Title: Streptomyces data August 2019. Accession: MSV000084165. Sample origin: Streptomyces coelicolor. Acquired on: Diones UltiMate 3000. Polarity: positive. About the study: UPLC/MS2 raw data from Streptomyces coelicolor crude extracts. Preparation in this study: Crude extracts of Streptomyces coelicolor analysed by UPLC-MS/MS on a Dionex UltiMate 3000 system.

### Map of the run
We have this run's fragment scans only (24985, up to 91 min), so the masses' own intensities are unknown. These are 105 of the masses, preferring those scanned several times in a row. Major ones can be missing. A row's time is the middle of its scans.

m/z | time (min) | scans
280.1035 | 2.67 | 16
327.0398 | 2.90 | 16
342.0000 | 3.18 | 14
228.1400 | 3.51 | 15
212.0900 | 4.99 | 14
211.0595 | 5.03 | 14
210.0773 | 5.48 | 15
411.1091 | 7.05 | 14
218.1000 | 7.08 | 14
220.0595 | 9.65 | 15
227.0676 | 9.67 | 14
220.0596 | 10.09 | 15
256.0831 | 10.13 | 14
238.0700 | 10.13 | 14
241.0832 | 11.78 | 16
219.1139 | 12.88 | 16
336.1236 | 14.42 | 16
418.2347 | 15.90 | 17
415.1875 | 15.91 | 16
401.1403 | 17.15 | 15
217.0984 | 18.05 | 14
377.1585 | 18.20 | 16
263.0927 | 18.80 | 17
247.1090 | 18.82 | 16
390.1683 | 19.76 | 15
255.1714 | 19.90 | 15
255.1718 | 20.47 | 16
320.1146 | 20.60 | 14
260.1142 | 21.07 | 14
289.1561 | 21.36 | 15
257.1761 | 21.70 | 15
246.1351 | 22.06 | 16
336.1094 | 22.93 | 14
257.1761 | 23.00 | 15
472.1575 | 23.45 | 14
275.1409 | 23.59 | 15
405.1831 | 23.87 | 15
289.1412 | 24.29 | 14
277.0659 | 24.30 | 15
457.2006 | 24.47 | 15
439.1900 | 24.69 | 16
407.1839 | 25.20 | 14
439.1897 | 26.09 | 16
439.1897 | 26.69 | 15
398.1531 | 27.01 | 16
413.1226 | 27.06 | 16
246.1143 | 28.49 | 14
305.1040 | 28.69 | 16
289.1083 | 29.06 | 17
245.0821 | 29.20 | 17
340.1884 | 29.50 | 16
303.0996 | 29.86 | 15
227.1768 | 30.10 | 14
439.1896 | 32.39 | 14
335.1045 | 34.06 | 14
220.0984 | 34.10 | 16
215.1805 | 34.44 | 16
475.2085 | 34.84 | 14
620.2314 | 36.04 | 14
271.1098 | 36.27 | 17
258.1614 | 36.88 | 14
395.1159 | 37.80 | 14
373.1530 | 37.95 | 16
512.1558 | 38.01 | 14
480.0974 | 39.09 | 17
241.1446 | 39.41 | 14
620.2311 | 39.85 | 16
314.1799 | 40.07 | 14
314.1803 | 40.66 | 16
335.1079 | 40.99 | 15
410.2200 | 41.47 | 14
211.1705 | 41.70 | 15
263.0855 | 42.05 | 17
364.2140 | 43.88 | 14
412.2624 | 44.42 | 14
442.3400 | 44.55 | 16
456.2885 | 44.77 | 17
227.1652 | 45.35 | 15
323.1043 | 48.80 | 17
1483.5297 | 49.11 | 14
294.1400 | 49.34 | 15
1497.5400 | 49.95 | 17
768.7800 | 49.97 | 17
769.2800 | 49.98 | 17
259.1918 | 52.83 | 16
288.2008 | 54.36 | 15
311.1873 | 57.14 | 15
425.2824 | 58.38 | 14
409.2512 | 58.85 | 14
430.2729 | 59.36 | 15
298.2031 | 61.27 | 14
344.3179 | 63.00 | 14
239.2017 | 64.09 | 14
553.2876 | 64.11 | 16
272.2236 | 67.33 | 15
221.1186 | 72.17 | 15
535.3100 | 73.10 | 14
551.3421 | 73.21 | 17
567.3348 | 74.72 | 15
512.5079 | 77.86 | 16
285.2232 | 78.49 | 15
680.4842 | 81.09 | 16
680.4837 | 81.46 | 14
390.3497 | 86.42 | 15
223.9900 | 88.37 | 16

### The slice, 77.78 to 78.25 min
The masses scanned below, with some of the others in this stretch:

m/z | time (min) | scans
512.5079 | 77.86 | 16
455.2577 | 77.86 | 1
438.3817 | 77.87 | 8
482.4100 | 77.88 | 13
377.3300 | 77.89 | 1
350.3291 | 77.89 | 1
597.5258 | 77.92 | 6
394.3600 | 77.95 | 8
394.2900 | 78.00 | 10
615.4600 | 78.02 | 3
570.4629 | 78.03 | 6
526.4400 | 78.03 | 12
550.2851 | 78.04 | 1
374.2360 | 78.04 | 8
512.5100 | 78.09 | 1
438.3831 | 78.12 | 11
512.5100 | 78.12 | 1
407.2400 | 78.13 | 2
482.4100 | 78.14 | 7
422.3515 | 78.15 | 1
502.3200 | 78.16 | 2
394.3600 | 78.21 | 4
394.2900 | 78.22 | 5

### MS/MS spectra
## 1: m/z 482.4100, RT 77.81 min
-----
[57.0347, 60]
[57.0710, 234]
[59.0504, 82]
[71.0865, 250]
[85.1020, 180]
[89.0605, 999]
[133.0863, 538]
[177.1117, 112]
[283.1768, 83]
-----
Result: Ion C25H56NO7+, likely [M+NH4]+ of C25H52O7; structure open. Confidence 0.98. Likely class: Organooxygen compounds.
Peak assignments:
  57.0710 C4H9+
  71.0865 C5H11+
  85.1020 C6H13+
  283.1768 C12H27O7+

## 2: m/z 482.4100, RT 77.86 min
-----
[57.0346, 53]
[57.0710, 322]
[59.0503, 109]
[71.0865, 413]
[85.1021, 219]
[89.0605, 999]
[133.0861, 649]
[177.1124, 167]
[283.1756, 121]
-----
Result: Ion C25H56NO7+, likely [M+NH4]+ of C25H52O7; structure open. Confidence 0.97. Likely class: Organooxygen compounds.
Peak assignments:
  57.0346 C3H5O+
  57.0710 C4H9+
  59.0503 C3H7O+
  71.0865 C5H11+
  85.1021 C6H13+
  283.1756 C12H27O7+

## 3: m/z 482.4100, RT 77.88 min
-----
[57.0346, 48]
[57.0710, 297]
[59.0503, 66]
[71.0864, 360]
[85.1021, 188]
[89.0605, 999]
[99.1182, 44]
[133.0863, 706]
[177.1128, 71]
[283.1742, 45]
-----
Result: Ion C25H56NO7+, likely [M+NH4]+ of C25H52O7; structure open. Confidence 0.97. Likely class: Organooxygen compounds.
Peak assignments:
  57.0346 C3H5O+
  57.0710 C4H9+
  59.0503 C3H7O+
  71.0864 C5H11+
  85.1021 C6H13+

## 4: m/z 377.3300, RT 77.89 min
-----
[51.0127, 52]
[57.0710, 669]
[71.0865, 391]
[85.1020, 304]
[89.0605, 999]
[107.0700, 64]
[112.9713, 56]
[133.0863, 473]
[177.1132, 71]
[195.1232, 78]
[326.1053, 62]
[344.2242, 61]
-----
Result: Tentatively 2-[2-[2-(2-tridecoxyethoxy)ethoxy]ethoxy]ethanol, CCCCCCCCCCCCCOCCOCCOCCOCCO or a related isomer (C21H44O5, [M+H]+). Confidence 0.58. Likely class: Organooxygen compounds.
Peak assignments:
  57.0710 C4H9+
  71.0865 C5H11+
  85.1020 C6H13+
  107.0700 C4H11O3+
  195.1232 C8H19O5+

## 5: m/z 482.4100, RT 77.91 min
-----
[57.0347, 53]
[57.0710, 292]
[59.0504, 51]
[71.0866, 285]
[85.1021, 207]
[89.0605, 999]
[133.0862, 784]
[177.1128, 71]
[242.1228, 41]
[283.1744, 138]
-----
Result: Ion C25H56NO7+, likely [M+NH4]+ of C25H52O7; structure open. Confidence 0.97. Likely class: Organooxygen compounds.
Peak assignments:
  57.0710 C4H9+
  71.0866 C5H11+
  85.1021 C6H13+
  242.1228 C8H20NO7+
  283.1744 C12H27O7+

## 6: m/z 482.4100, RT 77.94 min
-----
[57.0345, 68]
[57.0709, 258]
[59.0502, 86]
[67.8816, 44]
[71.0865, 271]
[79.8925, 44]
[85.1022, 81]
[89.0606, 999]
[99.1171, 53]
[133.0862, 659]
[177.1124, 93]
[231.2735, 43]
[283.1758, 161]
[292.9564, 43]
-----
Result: Ion C25H56NO7+, likely [M+NH4]+ of C25H52O7; structure open. Confidence 0.97. Likely class: Organooxygen compounds.
Peak assignments:
  57.0345 C3H5O+
  57.0709 C4H9+
  59.0502 C3H7O+
  71.0865 C5H11+
  85.1022 C6H13+
  99.1171 C7H15+
  283.1758 C12H27O7+

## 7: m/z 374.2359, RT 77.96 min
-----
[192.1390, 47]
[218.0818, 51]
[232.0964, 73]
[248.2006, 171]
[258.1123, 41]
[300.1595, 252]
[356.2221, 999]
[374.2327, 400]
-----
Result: Ion C22H32NO4+, likely [M+H]+ of C22H31NO4; structure open. Confidence 0.98.
Peak assignments:
  192.1390 C12H18NO+
  218.0818 C12H12NO3+
  232.0964 C13H14NO3+
  248.2006 C16H26NO+
  258.1123 C15H16NO3+
  300.1595 C18H22NO3+ loss of C4H10O
  356.2221 C22H30NO3+ loss of H2O
  374.2327 C22H32NO4+ (precursor)

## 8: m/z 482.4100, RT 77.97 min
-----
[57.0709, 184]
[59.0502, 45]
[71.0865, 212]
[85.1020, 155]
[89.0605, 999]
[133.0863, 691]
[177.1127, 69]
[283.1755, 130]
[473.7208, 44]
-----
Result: Ion C25H56NO7+, likely [M+NH4]+ of C25H52O7; structure open. Confidence 0.97. Likely class: Organooxygen compounds.
Peak assignments:
  57.0709 C4H9+
  59.0502 C3H7O+
  71.0865 C5H11+
  85.1020 C6H13+
  283.1755 C12H27O7+

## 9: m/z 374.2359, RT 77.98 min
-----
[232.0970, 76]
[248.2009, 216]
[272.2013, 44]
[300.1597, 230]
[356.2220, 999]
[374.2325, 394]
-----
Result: Ion C22H32NO4+, likely [M+H]+ of C22H31NO4; structure open. Confidence 0.98.
Peak assignments:
  232.0970 C13H14NO3+
  248.2009 C16H26NO+
  272.2013 C18H26NO+
  300.1597 C18H22NO3+ loss of C4H10O
  356.2220 C22H30NO3+ loss of H2O
  374.2325 C22H32NO4+ (precursor)

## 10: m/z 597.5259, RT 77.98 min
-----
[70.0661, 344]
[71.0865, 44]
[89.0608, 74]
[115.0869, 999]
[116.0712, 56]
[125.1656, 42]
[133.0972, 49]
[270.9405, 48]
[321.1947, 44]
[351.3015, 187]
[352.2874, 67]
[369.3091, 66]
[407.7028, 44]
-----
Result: Tentatively 5-amino-2-(9-undecanoyloxynonadecanoylamino)pentanoic acid, CCCCCCCCCCC(=O)OC(CCCCCCCCCC)CCCCCCCC(=O)NC(CCCN)C(=O)O or a related isomer (C35H68N2O5, [M+H]+). Confidence 0.53. Likely class: Carboxylic acids and derivatives.
Peak assignments:
  70.0661 C4H8N+
  71.0865 C5H11+
  115.0869 C5H11N2O+
  116.0712 C5H10NO2+
  133.0972 C5H13N2O2+
  351.3015 C21H39N2O2+
  352.2874 C21H38NO3+

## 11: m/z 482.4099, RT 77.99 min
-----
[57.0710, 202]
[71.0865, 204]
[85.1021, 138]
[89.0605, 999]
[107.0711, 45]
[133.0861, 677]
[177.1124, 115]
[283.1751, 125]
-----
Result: Ion C25H56NO7+, likely [M+NH4]+ of C25H52O7; structure open. Confidence 0.98. Likely class: Organooxygen compounds.
Peak assignments:
  57.0710 C4H9+
  71.0865 C5H11+
  85.1021 C6H13+
  107.0711 C4H11O3+
  283.1751 C12H27O7+

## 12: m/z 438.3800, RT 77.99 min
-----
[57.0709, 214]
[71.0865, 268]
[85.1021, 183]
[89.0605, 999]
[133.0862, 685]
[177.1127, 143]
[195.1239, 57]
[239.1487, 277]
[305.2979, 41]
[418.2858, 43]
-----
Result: Ion C23H52NO6+, likely [M+NH4]+ of C23H48O6; structure open. Confidence 0.91. Likely class: Organooxygen compounds.
Peak assignments:
  57.0709 C4H9+
  71.0865 C5H11+
  85.1021 C6H13+
  195.1239 C8H19O5+
  239.1487 C10H23O6+

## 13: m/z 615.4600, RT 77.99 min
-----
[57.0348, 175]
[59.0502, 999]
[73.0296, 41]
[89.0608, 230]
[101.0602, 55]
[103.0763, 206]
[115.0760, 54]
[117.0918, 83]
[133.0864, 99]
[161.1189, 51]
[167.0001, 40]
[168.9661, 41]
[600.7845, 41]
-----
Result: By mass alone: 133.0864 C6H13O3+, 117.0918 C6H13O2+, 115.0760 C6H11O2+, 103.0763 C5H11O2+, 101.0602 C5H9O2+, 89.0608 C4H9O2+, 59.0502 C3H7O+. Commonly read as 89.0608 (polyethylene glycol unit), though other structures fit. Ranked ion formulas (unconfirmed): C33H63N2O8+, score 0.23. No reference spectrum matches.

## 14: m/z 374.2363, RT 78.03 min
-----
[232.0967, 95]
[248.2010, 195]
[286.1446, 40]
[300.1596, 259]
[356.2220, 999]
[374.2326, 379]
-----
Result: Ion C22H32NO4+, likely [M+H]+ of C22H31NO4; structure open. Confidence 0.98.
Peak assignments:
  232.0967 C13H14NO3+
  248.2010 C16H26NO+
  286.1446 C17H20NO3+ loss of C5H12O
  300.1596 C18H22NO3+ loss of C4H10O
  356.2220 C22H30NO3+ loss of H2O
  374.2326 C22H32NO4+ (precursor)

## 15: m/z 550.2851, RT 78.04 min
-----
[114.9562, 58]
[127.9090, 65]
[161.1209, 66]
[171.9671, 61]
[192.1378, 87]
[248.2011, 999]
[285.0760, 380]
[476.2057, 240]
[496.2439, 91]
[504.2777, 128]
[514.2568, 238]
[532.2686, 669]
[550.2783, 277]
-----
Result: Ion C32H40NO7+, likely [M+H]+ of C32H39NO7; structure open. Confidence 0.90. Likely class: Benzene and substituted derivatives.
Peak assignments:
  192.1378 C12H18NO+
  248.2011 C16H26NO+
  285.0760 C16H13O5+
  476.2057 C28H30NO6+ loss of C4H10O
  504.2777 C31H38NO5+ loss of CH2O2
  532.2686 C32H38NO6+ loss of H2O
  550.2783 C32H40NO7+ (precursor)

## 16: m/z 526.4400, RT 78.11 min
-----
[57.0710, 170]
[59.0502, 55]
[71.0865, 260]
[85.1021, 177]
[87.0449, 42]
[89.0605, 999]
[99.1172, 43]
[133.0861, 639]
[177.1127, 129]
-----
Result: By mass alone: 89.0605 C4H9O2+, 85.1021 C6H13+, 71.0865 C5H11+, 59.0502 C3H7O+. Commonly read as 89.0605 (polyethylene glycol unit), though other structures fit. No confident formula. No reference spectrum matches.

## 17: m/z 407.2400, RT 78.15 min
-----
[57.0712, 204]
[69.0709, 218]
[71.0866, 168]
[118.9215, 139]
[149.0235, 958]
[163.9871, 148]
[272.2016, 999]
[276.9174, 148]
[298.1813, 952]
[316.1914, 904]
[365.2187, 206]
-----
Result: By mass alone: 71.0866 C5H11+, 69.0709 C5H9+. No confident formula. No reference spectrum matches.

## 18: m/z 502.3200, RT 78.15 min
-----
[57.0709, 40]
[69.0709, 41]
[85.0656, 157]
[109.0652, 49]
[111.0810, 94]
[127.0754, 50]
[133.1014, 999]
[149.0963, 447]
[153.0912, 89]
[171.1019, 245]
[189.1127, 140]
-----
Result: Likely CCCc1ccc(C2OC(C(O)CO)C3OC(c4ccc(CCC)cc4)OC(CCC)C3O2)cc1 (C29H40O6, [M+NH4]+). Confidence 0.79. Likely class: Benzene and substituted derivatives.
Peak assignments:
  57.0709 C4H9+
  69.0709 C5H9+
  85.0656 C5H9O+
  109.0652 C7H9O+
  111.0810 C7H11O+
  127.0754 C7H11O2+
  133.1014 C10H13+
  149.0963 C10H13O+
  153.0912 C9H13O2+
  171.1019 C9H15O3+
  189.1127 C9H17O4+
Chance of each structure for C29H40O6 [M+NH4]+:
  CCCc1ccc(C2OC(C(O)CO)C3OC(c4ccc(CCC)cc4)OC(CCC)C3O2)cc1: 79%
  something else: 21%

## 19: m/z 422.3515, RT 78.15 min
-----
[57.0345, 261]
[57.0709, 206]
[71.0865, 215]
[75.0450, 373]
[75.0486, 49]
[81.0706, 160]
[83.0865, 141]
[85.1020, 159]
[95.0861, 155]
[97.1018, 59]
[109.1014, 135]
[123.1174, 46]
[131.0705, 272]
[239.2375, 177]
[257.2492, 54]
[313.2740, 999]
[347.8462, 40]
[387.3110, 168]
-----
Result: Tentatively [3-(2,3-dihydroxypropoxy)-2-hydroxypropyl] hexadecanoate, CCCCCCCCCCCCCCCC(=O)OCC(O)COCC(O)CO or a related isomer (C22H44O6, [M+NH4]+). Confidence 0.52. Likely class: Glycerolipids.
Peak assignments:
  57.0345 C3H5O+
  57.0709 C4H9+
  71.0865 C5H11+
  75.0450 C3H7O2+
  81.0706 C6H9+
  83.0865 C6H11+
  85.1020 C6H13+
  95.0861 C7H11+
  97.1018 C7H13+
  109.1014 C8H13+
  123.1174 C9H15+
  131.0705 C6H11O3+
  257.2492 C16H33O2+
  313.2740 C19H37O3+
  387.3110 C22H43O5+ loss of H2O + NH3
Chance of each structure for C22H44O6 [M+NH4]+:
  [3-(2,3-dihydroxypropoxy)-2-hydroxypropyl] hexadecanoate, CCCCCCCCCCCCCCCC(=O)OCC(O)COCC(O)CO: 42%
  CC(C)CCCCCCCCCCCCC(=O)OCC(O)COCC(O)CO: 5%
  CCCCCCCCCCCCCCCC(=O)OC(CO)COCC(O)CO (in silico): 5%
  [2-(2,3-dihydroxypropoxy)-3-hydroxypropyl] hexadecanoate, CCCCCCCCCCCCCCCC(=O)OCC(CO)OCC(O)CO: 4%
  something else: 44%

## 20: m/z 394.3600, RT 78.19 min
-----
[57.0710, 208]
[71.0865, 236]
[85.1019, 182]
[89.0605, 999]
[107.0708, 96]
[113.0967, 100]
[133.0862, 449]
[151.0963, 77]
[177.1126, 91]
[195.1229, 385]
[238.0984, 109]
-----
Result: By mass alone: 113.0967 C7H13O+, 107.0708 C4H11O3+, 89.0605 C4H9O2+, 85.1019 C6H13+, 71.0865 C5H11+. Commonly read as 89.0605 (polyethylene glycol unit), though other structures fit. No confident formula. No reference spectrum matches.

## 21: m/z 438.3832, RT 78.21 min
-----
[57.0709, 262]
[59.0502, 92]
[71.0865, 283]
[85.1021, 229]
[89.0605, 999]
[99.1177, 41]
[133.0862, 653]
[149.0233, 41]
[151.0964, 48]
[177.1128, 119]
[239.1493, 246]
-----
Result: Ion C23H52NO6+, likely [M+NH4]+ of C23H48O6; structure open. Confidence 0.97. Likely class: Organooxygen compounds.
Peak assignments:
  57.0709 C4H9+
  59.0502 C3H7O+
  71.0865 C5H11+
  85.1021 C6H13+
  99.1177 C7H15+
  151.0964 C6H15O4+
  239.1493 C10H23O6+

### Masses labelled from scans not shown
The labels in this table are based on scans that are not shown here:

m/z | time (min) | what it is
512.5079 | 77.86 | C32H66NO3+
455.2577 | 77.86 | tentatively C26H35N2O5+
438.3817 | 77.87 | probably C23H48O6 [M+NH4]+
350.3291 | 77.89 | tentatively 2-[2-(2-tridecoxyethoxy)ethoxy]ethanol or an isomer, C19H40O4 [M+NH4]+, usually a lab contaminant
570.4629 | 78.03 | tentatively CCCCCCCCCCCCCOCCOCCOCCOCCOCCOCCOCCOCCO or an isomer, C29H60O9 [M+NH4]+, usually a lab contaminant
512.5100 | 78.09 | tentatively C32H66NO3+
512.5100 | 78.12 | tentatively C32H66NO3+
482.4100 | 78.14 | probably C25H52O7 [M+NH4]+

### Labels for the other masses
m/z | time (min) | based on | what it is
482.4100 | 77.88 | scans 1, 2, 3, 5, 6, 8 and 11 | probably C25H52O7 [M+NH4]+
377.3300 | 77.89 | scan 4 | tentatively 2-[2-[2-(2-tridecoxyethoxy)ethoxy]ethoxy]ethanol or an isomer, C21H44O5 [M+H]+, usually a lab contaminant
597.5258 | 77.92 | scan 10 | tentatively 5-amino-2-(9-undecanoyloxynonadecanoylamino)pentanoic acid or an isomer, C35H68N2O5 [M+H]+
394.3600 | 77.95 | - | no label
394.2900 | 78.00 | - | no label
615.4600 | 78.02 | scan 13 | no label
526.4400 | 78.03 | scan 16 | no label
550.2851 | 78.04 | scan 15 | probably C32H39NO7 [M+H]+
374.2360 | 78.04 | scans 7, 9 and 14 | probably C22H31NO4 [M+H]+
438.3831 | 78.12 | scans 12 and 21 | probably C23H48O6 [M+NH4]+
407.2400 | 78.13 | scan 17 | no label
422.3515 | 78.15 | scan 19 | tentatively [3-(2,3-dihydroxypropoxy)-2-hydroxypropyl] hexadecanoate or an isomer, C22H44O6 [M+NH4]+, usually a lab contaminant
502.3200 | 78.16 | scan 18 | likely CCCc1ccc(C2OC(C(O)CO)C3OC(c4ccc(CCC)cc4)OC(CCC)C3O2)cc1, C29H40O6 [M+NH4]+
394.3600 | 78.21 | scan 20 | no label
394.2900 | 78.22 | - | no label